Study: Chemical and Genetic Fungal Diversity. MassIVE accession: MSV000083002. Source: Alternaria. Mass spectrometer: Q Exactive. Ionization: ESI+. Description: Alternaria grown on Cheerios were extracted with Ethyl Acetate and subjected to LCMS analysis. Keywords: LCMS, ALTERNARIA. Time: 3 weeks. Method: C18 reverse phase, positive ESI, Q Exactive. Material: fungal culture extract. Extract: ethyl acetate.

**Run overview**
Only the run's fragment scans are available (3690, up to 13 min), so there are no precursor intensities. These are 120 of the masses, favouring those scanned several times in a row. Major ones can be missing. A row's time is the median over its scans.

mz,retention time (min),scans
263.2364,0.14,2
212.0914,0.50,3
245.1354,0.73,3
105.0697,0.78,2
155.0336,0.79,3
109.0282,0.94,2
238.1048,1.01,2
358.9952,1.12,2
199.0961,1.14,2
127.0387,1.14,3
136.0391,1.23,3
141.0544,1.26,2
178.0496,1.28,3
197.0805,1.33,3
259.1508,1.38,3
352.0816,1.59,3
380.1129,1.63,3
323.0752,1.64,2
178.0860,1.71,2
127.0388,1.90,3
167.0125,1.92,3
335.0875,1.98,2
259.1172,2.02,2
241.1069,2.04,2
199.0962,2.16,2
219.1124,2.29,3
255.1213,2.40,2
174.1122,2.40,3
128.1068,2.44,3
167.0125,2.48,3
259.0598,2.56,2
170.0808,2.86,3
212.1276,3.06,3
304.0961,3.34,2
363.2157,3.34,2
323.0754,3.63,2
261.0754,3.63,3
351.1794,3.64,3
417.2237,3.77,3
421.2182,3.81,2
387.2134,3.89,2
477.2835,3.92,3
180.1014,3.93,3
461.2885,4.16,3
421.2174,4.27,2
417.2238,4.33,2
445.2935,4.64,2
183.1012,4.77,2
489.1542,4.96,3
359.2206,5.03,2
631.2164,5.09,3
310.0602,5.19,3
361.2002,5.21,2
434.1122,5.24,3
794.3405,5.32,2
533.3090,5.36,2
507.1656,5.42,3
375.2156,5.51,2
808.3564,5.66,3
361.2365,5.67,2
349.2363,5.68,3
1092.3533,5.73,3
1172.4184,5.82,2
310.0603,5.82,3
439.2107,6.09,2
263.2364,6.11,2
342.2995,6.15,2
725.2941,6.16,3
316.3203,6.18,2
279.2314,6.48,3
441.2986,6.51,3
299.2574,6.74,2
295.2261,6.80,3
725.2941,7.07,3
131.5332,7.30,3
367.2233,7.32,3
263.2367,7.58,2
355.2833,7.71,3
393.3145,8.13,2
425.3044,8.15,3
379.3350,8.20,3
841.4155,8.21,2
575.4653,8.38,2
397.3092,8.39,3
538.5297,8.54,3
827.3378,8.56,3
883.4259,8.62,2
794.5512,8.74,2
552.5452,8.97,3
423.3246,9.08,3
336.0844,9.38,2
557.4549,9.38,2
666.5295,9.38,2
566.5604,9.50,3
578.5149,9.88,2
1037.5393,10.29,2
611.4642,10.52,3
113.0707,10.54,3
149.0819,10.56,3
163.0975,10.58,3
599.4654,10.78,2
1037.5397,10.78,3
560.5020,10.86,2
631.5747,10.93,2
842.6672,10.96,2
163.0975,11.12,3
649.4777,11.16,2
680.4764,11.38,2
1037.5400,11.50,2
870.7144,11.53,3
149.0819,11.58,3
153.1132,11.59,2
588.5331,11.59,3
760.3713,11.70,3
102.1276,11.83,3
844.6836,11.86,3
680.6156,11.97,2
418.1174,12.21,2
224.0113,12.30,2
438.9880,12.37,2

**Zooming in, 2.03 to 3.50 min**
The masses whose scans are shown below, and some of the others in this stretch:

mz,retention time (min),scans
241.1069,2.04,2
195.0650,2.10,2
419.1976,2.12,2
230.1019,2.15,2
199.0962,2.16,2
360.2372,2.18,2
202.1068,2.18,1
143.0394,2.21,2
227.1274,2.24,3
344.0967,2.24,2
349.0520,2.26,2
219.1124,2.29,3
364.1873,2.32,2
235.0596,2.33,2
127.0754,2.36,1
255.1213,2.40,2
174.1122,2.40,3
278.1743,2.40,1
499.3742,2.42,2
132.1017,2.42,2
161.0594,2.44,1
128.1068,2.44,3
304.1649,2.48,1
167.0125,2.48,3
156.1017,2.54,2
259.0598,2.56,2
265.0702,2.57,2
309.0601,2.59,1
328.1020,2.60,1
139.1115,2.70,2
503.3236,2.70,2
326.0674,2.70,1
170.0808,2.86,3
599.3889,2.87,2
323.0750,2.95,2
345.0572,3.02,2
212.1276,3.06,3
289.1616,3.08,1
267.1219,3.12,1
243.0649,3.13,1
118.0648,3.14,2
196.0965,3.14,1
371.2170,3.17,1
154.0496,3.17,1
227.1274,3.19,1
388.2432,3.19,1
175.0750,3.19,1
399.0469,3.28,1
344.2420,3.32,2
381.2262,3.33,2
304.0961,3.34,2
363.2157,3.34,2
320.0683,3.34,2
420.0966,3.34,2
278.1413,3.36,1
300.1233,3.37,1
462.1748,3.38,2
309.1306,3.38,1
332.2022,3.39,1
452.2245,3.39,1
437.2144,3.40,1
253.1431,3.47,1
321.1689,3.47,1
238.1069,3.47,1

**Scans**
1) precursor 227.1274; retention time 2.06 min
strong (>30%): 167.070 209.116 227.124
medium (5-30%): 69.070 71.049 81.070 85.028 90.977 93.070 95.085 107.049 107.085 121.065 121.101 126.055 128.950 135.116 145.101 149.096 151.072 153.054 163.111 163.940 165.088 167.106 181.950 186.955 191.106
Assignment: Ion C12H19O4+, likely [M+H]+ of C12H18O4; structure open. A better scan would help confirm this. (p = 0.83).
Peak formulas, by exact mass: 209.116 = C12H17O3+ (H2O lost); 191.106 = C12H15O2+ (2 H2O lost); 167.106 = C10H15O2+ (C2H4O2 lost); 167.070 = C9H11O3+ (C3H8O lost); 163.111 = C11H15O+ (CH2O2 + H2O lost); 153.054 = C8H9O3+ (C4H10O lost); 149.096 = C10H13O+ (C2H6O3 lost); 145.101 = C11H13+; 135.116 = C10H15+ (C2H4O4 lost); 121.065 = C8H9O+ (C4H10O3 lost); 107.085 = C8H11+ (C4H8O4 lost); 107.049 = C7H7O+ (C5H12O3 lost); 95.085 = C7H11+ (C5H8O4 lost); 93.070 = C7H9+ (C5H10O4 lost); 85.028 = C4H5O2+ (C8H14O2 lost); 81.070 = C6H9+ (C6H10O4 lost); 71.049 = C4H7O+ (C8H12O3 lost); 69.070 = C5H9+ (C7H10O4 lost)

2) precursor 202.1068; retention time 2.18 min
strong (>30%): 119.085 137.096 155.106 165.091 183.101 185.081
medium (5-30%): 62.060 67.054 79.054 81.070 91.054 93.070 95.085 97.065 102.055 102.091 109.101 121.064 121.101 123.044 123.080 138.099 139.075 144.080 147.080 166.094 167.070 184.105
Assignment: Tentative composition C9H16NO4+.

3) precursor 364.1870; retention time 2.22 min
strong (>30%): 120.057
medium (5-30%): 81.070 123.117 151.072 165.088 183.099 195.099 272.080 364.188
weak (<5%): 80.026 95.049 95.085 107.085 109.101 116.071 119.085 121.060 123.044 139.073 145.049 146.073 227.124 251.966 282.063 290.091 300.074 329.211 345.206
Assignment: Ion C17H31ClNO5+, likely [M+H]+ of C17H30ClNO5; structure open. (p = 0.77).
Chance of each structure for C17H30ClNO5 [M+H]+: 0.18 CC1(C)CC(OC(=O)CCC(=O)OCCO)CC(C)(C)N1CCCl (in silico); 0.82 none of these
Peak formulas, by exact mass: 364.188 = precursor; 123.117 = C9H15+; 120.057 = C5H11ClN+; 81.070 = C6H9+

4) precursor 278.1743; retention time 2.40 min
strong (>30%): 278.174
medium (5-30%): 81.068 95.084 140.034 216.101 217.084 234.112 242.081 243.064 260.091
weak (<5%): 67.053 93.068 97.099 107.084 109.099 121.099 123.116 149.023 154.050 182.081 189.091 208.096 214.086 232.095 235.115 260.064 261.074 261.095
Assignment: Ion C16H24NO3+, likely [M+H]+ of C16H23NO3; structure open.

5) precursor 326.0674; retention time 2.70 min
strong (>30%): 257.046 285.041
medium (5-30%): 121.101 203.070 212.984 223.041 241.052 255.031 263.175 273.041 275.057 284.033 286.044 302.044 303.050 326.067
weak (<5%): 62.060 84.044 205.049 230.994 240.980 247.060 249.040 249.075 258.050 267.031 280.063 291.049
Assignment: Reads as iron adduct ion (FeC13H20NO5+). (p = 0.72)

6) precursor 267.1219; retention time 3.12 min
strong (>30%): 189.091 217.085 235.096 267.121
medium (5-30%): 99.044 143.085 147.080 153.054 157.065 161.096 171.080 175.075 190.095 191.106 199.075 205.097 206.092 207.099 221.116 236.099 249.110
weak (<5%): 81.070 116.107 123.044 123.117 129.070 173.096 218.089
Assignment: Composition C14H19O5+; not identified further. (p = 1.00).
Peak formulas, by exact mass: 267.121 = precursor; 235.096 = C13H15O4+ (CH4O lost); 221.116 = C13H17O3+ (CH2O2 lost); 217.085 = C13H13O3+; 199.075 = C13H11O2+; 191.106 = C12H15O2+ (C2H4O3 lost); 189.091 = C12H13O2+ (C2H6O3 lost); 175.075 = C11H11O2+ (C3H8O3 lost); 171.080 = C12H11O+; 161.096 = C11H13O+ (C3H6O4 lost); 157.065 = C11H9O+; 153.054 = C8H9O3+ (C6H10O2 lost); 147.080 = C10H11O+ (C4H8O4 lost); 143.085 = C11H11+ (C3H8O5 lost); 123.117 = C9H15+ (C5H4O5 lost); 99.044 = C5H7O2+ (C9H12O3 lost); 81.070 = C6H9+ (C8H10O5 lost)

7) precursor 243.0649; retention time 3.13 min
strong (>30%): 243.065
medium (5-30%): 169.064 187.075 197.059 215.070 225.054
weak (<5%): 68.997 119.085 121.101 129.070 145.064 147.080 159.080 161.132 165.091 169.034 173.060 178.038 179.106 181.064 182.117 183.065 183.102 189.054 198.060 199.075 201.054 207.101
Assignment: Ion C14H11O4+, likely [M+H]+ of C14H10O4; structure open. (p = 0.95).
Peak formulas, by exact mass: 243.065 = precursor; 225.054 = C14H9O3+ (H2O lost); 215.070 = C13H11O3+ (CO lost); 201.054 = C12H9O3+ (C2H2O lost); 199.075 = C13H11O2+ (CO2 lost); 197.059 = C13H9O2+ (CH2O2 lost); 189.054 = C11H9O3+ (C3H2O lost); 187.075 = C12H11O2+ (C2O2 lost); 181.064 = C13H9O+ (CH2O3 lost); 173.060 = C11H9O2+ (C3H2O2 lost); 169.064 = C12H9O+ (C2H2O3 lost); 159.080 = C11H11O+ (C3O3 lost); 145.064 = C10H9O+ (C4H2O3 lost); 129.070 = C10H9+ (C4H2O4 lost); 68.997 = C3HO2+ (C11H10O2 lost)

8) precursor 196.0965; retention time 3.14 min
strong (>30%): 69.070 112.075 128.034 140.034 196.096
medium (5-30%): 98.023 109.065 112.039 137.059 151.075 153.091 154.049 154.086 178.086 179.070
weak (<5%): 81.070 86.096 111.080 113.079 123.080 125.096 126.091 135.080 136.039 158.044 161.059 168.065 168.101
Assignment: Composition C10H14NO3+; not identified further. (p = 0.99).
Peak formulas, by exact mass: 196.096 = precursor; 179.070 = C10H11O3+ (NH3 lost); 178.086 = C10H12NO2+ (H2O lost); 168.101 = C9H14NO2+ (CO lost); 154.086 = C8H12NO2+ (C2H2O lost); 154.049 = C7H8NO3+ (C3H6 lost); 153.091 = C9H13O2+ (HNCO lost); 151.075 = C9H11O2+ (CH3NO lost); 140.034 = C6H6NO3+ (C4H8 lost); 137.059 = C8H9O2+ (C2H5NO lost); 128.034 = C5H6NO3+ (C5H8 lost); 112.075 = C6H10NO+ (C4H4O2 lost); 112.039 = C5H6NO2+ (C5H8O lost); 111.080 = C7H11O+ (C3H3NO2 lost); 109.065 = C7H9O+ (C3H5NO2 lost); 98.023 = C4H4NO2+ (C6H10O lost); 81.070 = C6H9+ (C4H5NO3 lost); 69.070 = C5H9+ (C5H5NO3 lost)

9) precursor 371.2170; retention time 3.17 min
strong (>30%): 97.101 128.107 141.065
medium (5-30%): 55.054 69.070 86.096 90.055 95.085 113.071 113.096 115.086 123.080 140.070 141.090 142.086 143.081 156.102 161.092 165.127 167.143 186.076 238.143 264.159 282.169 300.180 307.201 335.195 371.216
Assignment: Composition C18H31N2O6+; not identified further. Another ion of the same compound would help confirm this. (p = 0.92).
Peak formulas, by exact mass: 371.216 = precursor; 335.195 = C18H27N2O4+ (2 H2O lost); 307.201 = C17H27N2O3+ (CH2O2 + H2O lost); 300.180 = C15H26NO5+ (C3H5NO lost); 282.169 = C15H24NO4+ (C3H7NO2 lost); 264.159 = C15H22NO3+ (C3H9NO3 lost); 238.143 = C13H20NO3+ (C5H11NO3 lost); 186.076 = C8H12NO4+ (C10H19NO2 lost); 167.143 = C11H19O+; 165.127 = C11H17O+; 161.092 = C6H13N2O3+; 156.102 = C8H14NO2+; 143.081 = C6H11N2O2+; 142.086 = C7H12NO2+; 141.090 = C8H13O2+; 141.065 = C6H9N2O2+; 140.070 = C7H10NO2+; 128.107 = C7H14NO+; 123.080 = C8H11O+; 115.086 = C5H11N2O+; 113.096 = C7H13O+; 113.071 = C5H9N2O+; 97.101 = C7H13+; 95.085 = C7H11+; 90.055 = C3H8NO2+; 86.096 = C5H12N+; 69.070 = C5H9+; 55.054 = C4H7+

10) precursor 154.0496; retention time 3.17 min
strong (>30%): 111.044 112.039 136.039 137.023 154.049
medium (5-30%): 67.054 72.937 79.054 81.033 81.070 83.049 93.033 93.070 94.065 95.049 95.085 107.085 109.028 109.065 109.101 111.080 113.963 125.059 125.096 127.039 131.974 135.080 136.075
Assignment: Composition C7H8NO3+; not identified further. (p = 1.00).
Peak formulas, by exact mass: 154.049 = precursor; 137.023 = C7H5O3+ (NH3 lost); 136.039 = C7H6NO2+ (H2O lost); 127.039 = C6H7O3+ (HCN lost); 112.039 = C5H6NO2+ (C2H2O lost); 111.044 = C6H7O2+ (HNCO lost); 109.028 = C6H5O2+ (CH3NO lost); 95.049 = C6H7O+ (CHNO2 lost); 93.033 = C6H5O+ (CH3NO2 lost); 83.049 = C5H7O+ (C2HNO2 lost); 81.033 = C5H5O+ (C2H3NO2 lost); 79.054 = C6H7+ (CHNO3 lost); 67.054 = C5H7+ (C2HNO3 lost)

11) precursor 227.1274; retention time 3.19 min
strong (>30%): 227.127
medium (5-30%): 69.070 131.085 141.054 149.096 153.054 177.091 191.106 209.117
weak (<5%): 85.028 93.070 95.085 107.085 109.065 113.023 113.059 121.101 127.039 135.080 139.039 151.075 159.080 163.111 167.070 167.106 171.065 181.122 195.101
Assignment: Ion C12H19O4+, likely [M+H]+ of C12H18O4; structure open. (p = 0.96).
Peak formulas, by exact mass: 227.127 = precursor; 209.117 = C12H17O3+ (H2O lost); 195.101 = C11H15O3+ (CH4O lost); 191.106 = C12H15O2+ (2 H2O lost); 181.122 = C11H17O2+ (CH2O2 lost); 177.091 = C11H13O2+; 171.065 = C8H11O4+ (C4H8 lost); 167.106 = C10H15O2+ (C2H4O2 lost); 167.070 = C9H11O3+ (C3H8O lost); 163.111 = C11H15O+ (CH2O2 + H2O lost); 159.080 = C11H11O+; 153.054 = C8H9O3+ (C4H10O lost); 151.075 = C9H11O2+ (C3H8O2 lost); 149.096 = C10H13O+ (C2H6O3 lost); 141.054 = C7H9O3+ (C5H10O lost); 139.039 = C7H7O3+ (C5H12O lost); 135.080 = C9H11O+ (C3H8O3 lost); 131.085 = C10H11+; 127.039 = C6H7O3+ (C6H12O lost); 113.059 = C6H9O2+ (C6H10O2 lost); 113.023 = C5H5O3+ (C7H14O lost); 109.065 = C7H9O+ (C5H10O3 lost); 107.085 = C8H11+ (C4H8O4 lost); 95.085 = C7H11+ (C5H8O4 lost); 93.070 = C7H9+ (C5H10O4 lost); 85.028 = C4H5O2+ (C8H14O2 lost); 69.070 = C5H9+ (C7H10O4 lost)

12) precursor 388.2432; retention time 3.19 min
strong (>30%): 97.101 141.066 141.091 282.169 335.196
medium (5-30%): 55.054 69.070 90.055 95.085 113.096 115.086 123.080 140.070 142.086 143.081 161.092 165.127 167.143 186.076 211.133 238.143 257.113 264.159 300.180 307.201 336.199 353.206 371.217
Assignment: Ion C18H34N3O6+, likely [M+NH4]+ of C18H30N2O6; structure open. (p = 0.80).
Peak formulas, by exact mass: 371.217 = C18H31N2O6+ (NH3 lost); 353.206 = C18H29N2O5+ (H2O + NH3 lost); 335.196 = C18H27N2O4+ (2 H2O + NH3 lost); 307.201 = C17H27N2O3+; 300.180 = C15H26NO5+ (C3H8N2O lost); 282.169 = C15H24NO4+ (C3H10N2O2 lost); 264.159 = C15H22NO3+; 257.113 = C11H17N2O5+ (C7H17NO lost); 238.143 = C13H20NO3+ (C5H14N2O3 lost); 211.133 = C12H19O3+ (C6H15N3O3 lost); 186.076 = C8H12NO4+; 167.143 = C11H19O+; 165.127 = C11H17O+; 161.092 = C6H13N2O3+; 143.081 = C6H11N2O2+; 142.086 = C7H12NO2+; 141.091 = C8H13O2+; 141.066 = C6H9N2O2+; 140.070 = C7H10NO2+; 123.080 = C8H11O+; 115.086 = C5H11N2O+; 113.096 = C7H13O+; 97.101 = C7H13+; 95.085 = C7H11+; 90.055 = C3H8NO2+; 69.070 = C5H9+; 55.054 = C4H7+

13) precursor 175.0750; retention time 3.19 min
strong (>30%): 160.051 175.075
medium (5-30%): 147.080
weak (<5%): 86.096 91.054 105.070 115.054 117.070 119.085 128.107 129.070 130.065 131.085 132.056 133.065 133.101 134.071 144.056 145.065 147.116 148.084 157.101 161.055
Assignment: Composition C11H11O2+; not identified further. (p = 1.00).
Peak formulas, by exact mass: 175.075 = precursor; 160.051 = C10H8O2+•; 147.080 = C10H11O+ (CO lost); 119.085 = C9H11+ (C2O2 lost); 105.070 = C8H9+ (C3H2O2 lost); 91.054 = C7H7+ (C4H4O2 lost)

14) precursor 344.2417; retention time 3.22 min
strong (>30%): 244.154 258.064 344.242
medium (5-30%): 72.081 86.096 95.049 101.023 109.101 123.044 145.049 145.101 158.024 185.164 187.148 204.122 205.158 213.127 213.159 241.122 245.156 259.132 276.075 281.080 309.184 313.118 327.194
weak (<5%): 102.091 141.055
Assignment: Tentative composition C18H34NO5+. A better scan would help confirm this. (p = 0.80).
Peak formulas, by exact mass: 344.242 = precursor; 244.154 = C12H22NO4+ (C6H12O lost); 213.127 = C15H17O+; 204.122 = C9H18NO4+ (C9H16O lost); 187.148 = C14H19+; 145.101 = C11H13+; 145.049 = C6H9O4+ (C12H25NO lost); 141.055 = C7H9O3+; 123.044 = C7H7O2+; 109.101 = C8H13+; 102.091 = C5H12NO+; 101.023 = C4H5O3+; 95.049 = C6H7O+; 86.096 = C5H12N+; 72.081 = C4H10N+

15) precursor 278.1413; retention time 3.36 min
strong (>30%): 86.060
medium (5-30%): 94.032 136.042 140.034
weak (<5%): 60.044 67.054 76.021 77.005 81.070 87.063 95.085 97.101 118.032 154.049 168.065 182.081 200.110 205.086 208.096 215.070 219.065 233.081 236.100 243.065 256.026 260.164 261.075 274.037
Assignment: Ranked ion formulas (unconfirmed): C12H24NO4S+ 0.62. The first would be C12H23NO4S as [M+H]+. Under C12H24NO4S+: peaks explained: 140.034 C6H6NO3+, 136.042 C4H10NO2S+, 94.032 C2H8NOS+, 86.060 C4H8NO+, 76.021 C2H6NS+.

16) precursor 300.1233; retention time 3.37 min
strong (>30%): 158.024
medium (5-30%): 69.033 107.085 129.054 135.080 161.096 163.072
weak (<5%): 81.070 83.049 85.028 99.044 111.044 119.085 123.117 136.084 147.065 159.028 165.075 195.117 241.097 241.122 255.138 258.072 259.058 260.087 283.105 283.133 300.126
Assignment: By mass alone: 135.080 C9H11O+, 129.054 C6H9O3+, 107.085 C8H11+, 69.033 C4H5O+. Ranked ion formulas (unconfirmed): C12H23NNaO4S+ 0.10.

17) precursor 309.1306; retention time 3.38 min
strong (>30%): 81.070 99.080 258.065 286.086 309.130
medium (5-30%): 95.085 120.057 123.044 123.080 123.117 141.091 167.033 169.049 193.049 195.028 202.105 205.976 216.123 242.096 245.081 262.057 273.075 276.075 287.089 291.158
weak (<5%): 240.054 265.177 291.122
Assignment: Tentative composition C14H22NaO6+. A better scan would help confirm this. (p = 0.71).
Peak formulas, by exact mass: 309.130 = precursor; 169.049 = C8H9O4+ (C6H13NaO2 lost); 167.033 = C8H7O4+; 141.091 = C8H13O2+ (C6H9NaO4 lost); 123.117 = C9H15+ (C5H7NaO6 lost); 123.080 = C8H11O+ (C6H11NaO5 lost); 123.044 = C7H7O2+ (C7H15NaO4 lost); 120.057 = C8H8O+•; 99.080 = C6H11O+; 95.085 = C7H11+; 81.070 = C6H9+

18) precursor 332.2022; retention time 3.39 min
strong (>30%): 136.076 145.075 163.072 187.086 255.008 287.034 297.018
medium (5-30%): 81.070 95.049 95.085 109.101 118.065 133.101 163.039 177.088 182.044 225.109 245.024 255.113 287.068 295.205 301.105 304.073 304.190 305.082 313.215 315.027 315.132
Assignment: By mass alone: 136.076 C8H10NO+, 133.101 C10H13+, 118.065 C8H8N+, 109.101 C8H13+, 95.085 C7H11+, 95.049 C6H7O+, 81.070 C6H9+. Commonly read as 136.076 (tyrosine immonium), though other structures fit.

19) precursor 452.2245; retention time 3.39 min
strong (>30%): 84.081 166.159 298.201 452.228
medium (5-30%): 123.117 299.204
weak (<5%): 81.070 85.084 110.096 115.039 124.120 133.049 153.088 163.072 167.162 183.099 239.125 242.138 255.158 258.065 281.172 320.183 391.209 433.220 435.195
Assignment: [M+Na]+ of C21H35NO8; best candidate, uncertain: COC(=O)CCC(=O)OCCN1C(C)(C)CC(OC(=O)CCC(=O)OC)CC1(C)C. (p = 0.52).
Chance of each structure for C21H35NO8 [M+Na]+: 0.52 COC(=O)CCC(=O)OCCN1C(C)(C)CC(OC(=O)CCC(=O)OC)CC1(C)C; 0.48 none of these
Peak formulas, by exact mass: 452.228 = precursor; 298.201 = C16H28NO4+ (C5H7NaO4 lost); 239.125 = C11H20NaO4+; 166.159 = C11H20N+; 163.072 = C8H12NaO2+; 123.117 = C9H15+; 84.081 = C5H10N+

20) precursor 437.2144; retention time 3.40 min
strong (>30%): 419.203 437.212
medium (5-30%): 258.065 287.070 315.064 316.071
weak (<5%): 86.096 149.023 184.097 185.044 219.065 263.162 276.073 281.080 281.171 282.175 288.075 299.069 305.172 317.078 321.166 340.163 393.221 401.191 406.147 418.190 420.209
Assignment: Ion C21H34NaO8+, likely [M+Na]+ of C21H34O8; structure open.

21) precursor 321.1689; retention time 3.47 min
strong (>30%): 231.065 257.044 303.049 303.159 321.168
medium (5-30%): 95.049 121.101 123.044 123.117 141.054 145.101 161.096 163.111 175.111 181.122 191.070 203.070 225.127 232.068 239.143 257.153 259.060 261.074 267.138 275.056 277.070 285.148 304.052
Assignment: Ion C18H25O5+, likely [M+H]+ of C18H24O5; structure open.

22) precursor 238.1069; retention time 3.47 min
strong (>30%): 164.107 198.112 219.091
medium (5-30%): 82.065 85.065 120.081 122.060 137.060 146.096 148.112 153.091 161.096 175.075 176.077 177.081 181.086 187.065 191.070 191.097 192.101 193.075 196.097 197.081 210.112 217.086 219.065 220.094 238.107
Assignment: Tentative composition C12H16NO4+. (p = 0.81).
Peak formulas, by exact mass: 238.107 = precursor; 210.112 = C11H16NO3+ (CO lost); 197.081 = C10H13O4+ (C2H3N lost); 196.097 = C10H14NO3+ (C2H2O lost); 192.101 = C11H14NO2+ (CH2O2 lost); 191.070 = C11H11O3+ (CH5NO lost); 181.086 = C10H13O3+ (C2H3NO lost); 175.075 = C11H11O2+ (CH5NO2 lost); 164.107 = C10H14NO+ (C2H2O3 lost); 161.096 = C11H13O+ (CH3NO3 lost); 153.091 = C9H13O2+ (C3H3NO2 lost); 148.112 = C10H14N+ (C2H2O4 lost); 146.096 = C10H12N+ (C2H4O4 lost); 137.060 = C8H9O2+ (C4H7NO2 lost); 122.060 = C7H8NO+ (C5H8O3 lost); 120.081 = C8H10N+ (C4H6O4 lost); 85.065 = C5H9O+ (C7H7NO3 lost); 82.065 = C5H8N+ (C7H8O4 lost)

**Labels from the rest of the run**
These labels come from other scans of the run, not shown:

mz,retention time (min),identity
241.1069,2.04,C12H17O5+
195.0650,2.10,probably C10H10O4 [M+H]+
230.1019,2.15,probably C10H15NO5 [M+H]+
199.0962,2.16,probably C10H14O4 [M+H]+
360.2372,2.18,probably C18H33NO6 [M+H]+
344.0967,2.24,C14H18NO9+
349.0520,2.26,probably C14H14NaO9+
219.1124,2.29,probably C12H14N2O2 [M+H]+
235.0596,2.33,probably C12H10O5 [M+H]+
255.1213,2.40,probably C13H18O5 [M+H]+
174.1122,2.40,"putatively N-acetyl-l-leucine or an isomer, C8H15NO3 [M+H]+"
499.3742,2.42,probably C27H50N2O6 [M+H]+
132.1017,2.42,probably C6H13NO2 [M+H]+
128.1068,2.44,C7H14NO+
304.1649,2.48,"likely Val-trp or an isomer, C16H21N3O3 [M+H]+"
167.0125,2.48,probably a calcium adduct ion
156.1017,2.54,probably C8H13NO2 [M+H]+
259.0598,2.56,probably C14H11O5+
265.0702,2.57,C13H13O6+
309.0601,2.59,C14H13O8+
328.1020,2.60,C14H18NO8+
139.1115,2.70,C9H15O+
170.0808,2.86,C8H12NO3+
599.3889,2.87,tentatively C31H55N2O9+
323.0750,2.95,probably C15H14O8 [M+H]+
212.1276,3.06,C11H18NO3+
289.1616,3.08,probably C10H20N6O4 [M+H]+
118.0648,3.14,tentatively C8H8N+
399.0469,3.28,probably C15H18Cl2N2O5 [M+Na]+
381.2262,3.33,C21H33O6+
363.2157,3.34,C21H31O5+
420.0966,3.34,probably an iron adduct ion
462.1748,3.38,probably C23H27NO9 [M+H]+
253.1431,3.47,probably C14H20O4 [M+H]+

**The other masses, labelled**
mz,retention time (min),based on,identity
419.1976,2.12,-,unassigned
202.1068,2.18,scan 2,tentatively C9H16NO4+
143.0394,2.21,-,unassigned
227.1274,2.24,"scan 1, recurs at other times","probably C12H18O4 [M+H]+ (perhaps background, or a peak's tail)"
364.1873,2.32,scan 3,probably C17H30ClNO5 [M+H]+
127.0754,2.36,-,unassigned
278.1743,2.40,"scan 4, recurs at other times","probably C16H23NO3 [M+H]+ (perhaps background, or a peak's tail)"
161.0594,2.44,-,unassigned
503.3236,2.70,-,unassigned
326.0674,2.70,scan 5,probably an iron adduct ion
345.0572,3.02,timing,probably [M+Na]+ of the molecule that gives 323.0750 (C15H14O8)
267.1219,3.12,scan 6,C14H19O5+
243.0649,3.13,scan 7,probably C14H10O4 [M+H]+
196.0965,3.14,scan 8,C10H14NO3+
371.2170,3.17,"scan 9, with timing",probably [M+H]+ of the molecule that gives 388.2432 (C18H30N2O6)
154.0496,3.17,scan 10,C7H8NO3+
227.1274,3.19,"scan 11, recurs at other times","probably C12H18O4 [M+H]+ (perhaps background, or a peak's tail)"
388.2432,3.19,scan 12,probably C18H30N2O6 [M+NH4]+
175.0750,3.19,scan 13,C11H11O2+
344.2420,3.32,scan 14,tentatively C18H34NO5+
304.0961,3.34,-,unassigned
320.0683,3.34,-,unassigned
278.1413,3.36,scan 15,unassigned
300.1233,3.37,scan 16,unassigned
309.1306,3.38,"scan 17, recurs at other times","tentatively C14H22NaO6+ (perhaps background, or a peak's tail)"
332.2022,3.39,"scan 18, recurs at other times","unassigned (perhaps background, or a peak's tail)"
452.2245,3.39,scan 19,"tentatively COC(=O)CCC(=O)OCCN1C(C)(C)CC(OC(=O)CCC(=O)OC)CC1(C)C, C21H35NO8 [M+Na]+, usually a lab contaminant"
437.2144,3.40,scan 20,probably C21H34O8 [M+Na]+
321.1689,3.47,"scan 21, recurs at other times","probably C18H24O5 [M+H]+ (perhaps background, or a peak's tail)"
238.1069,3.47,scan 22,tentatively C12H16NO4+

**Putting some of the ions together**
- At 2.95 min, 2 masses probably come from one molecule, C15H14O8: 323.0750 [M+H]+ and 345.0572 [M+Na]+.
- At 3.19 min, 2 masses probably come from one molecule, C18H30N2O6: 388.2432 [M+NH4]+ and 371.2170 [M+H]+.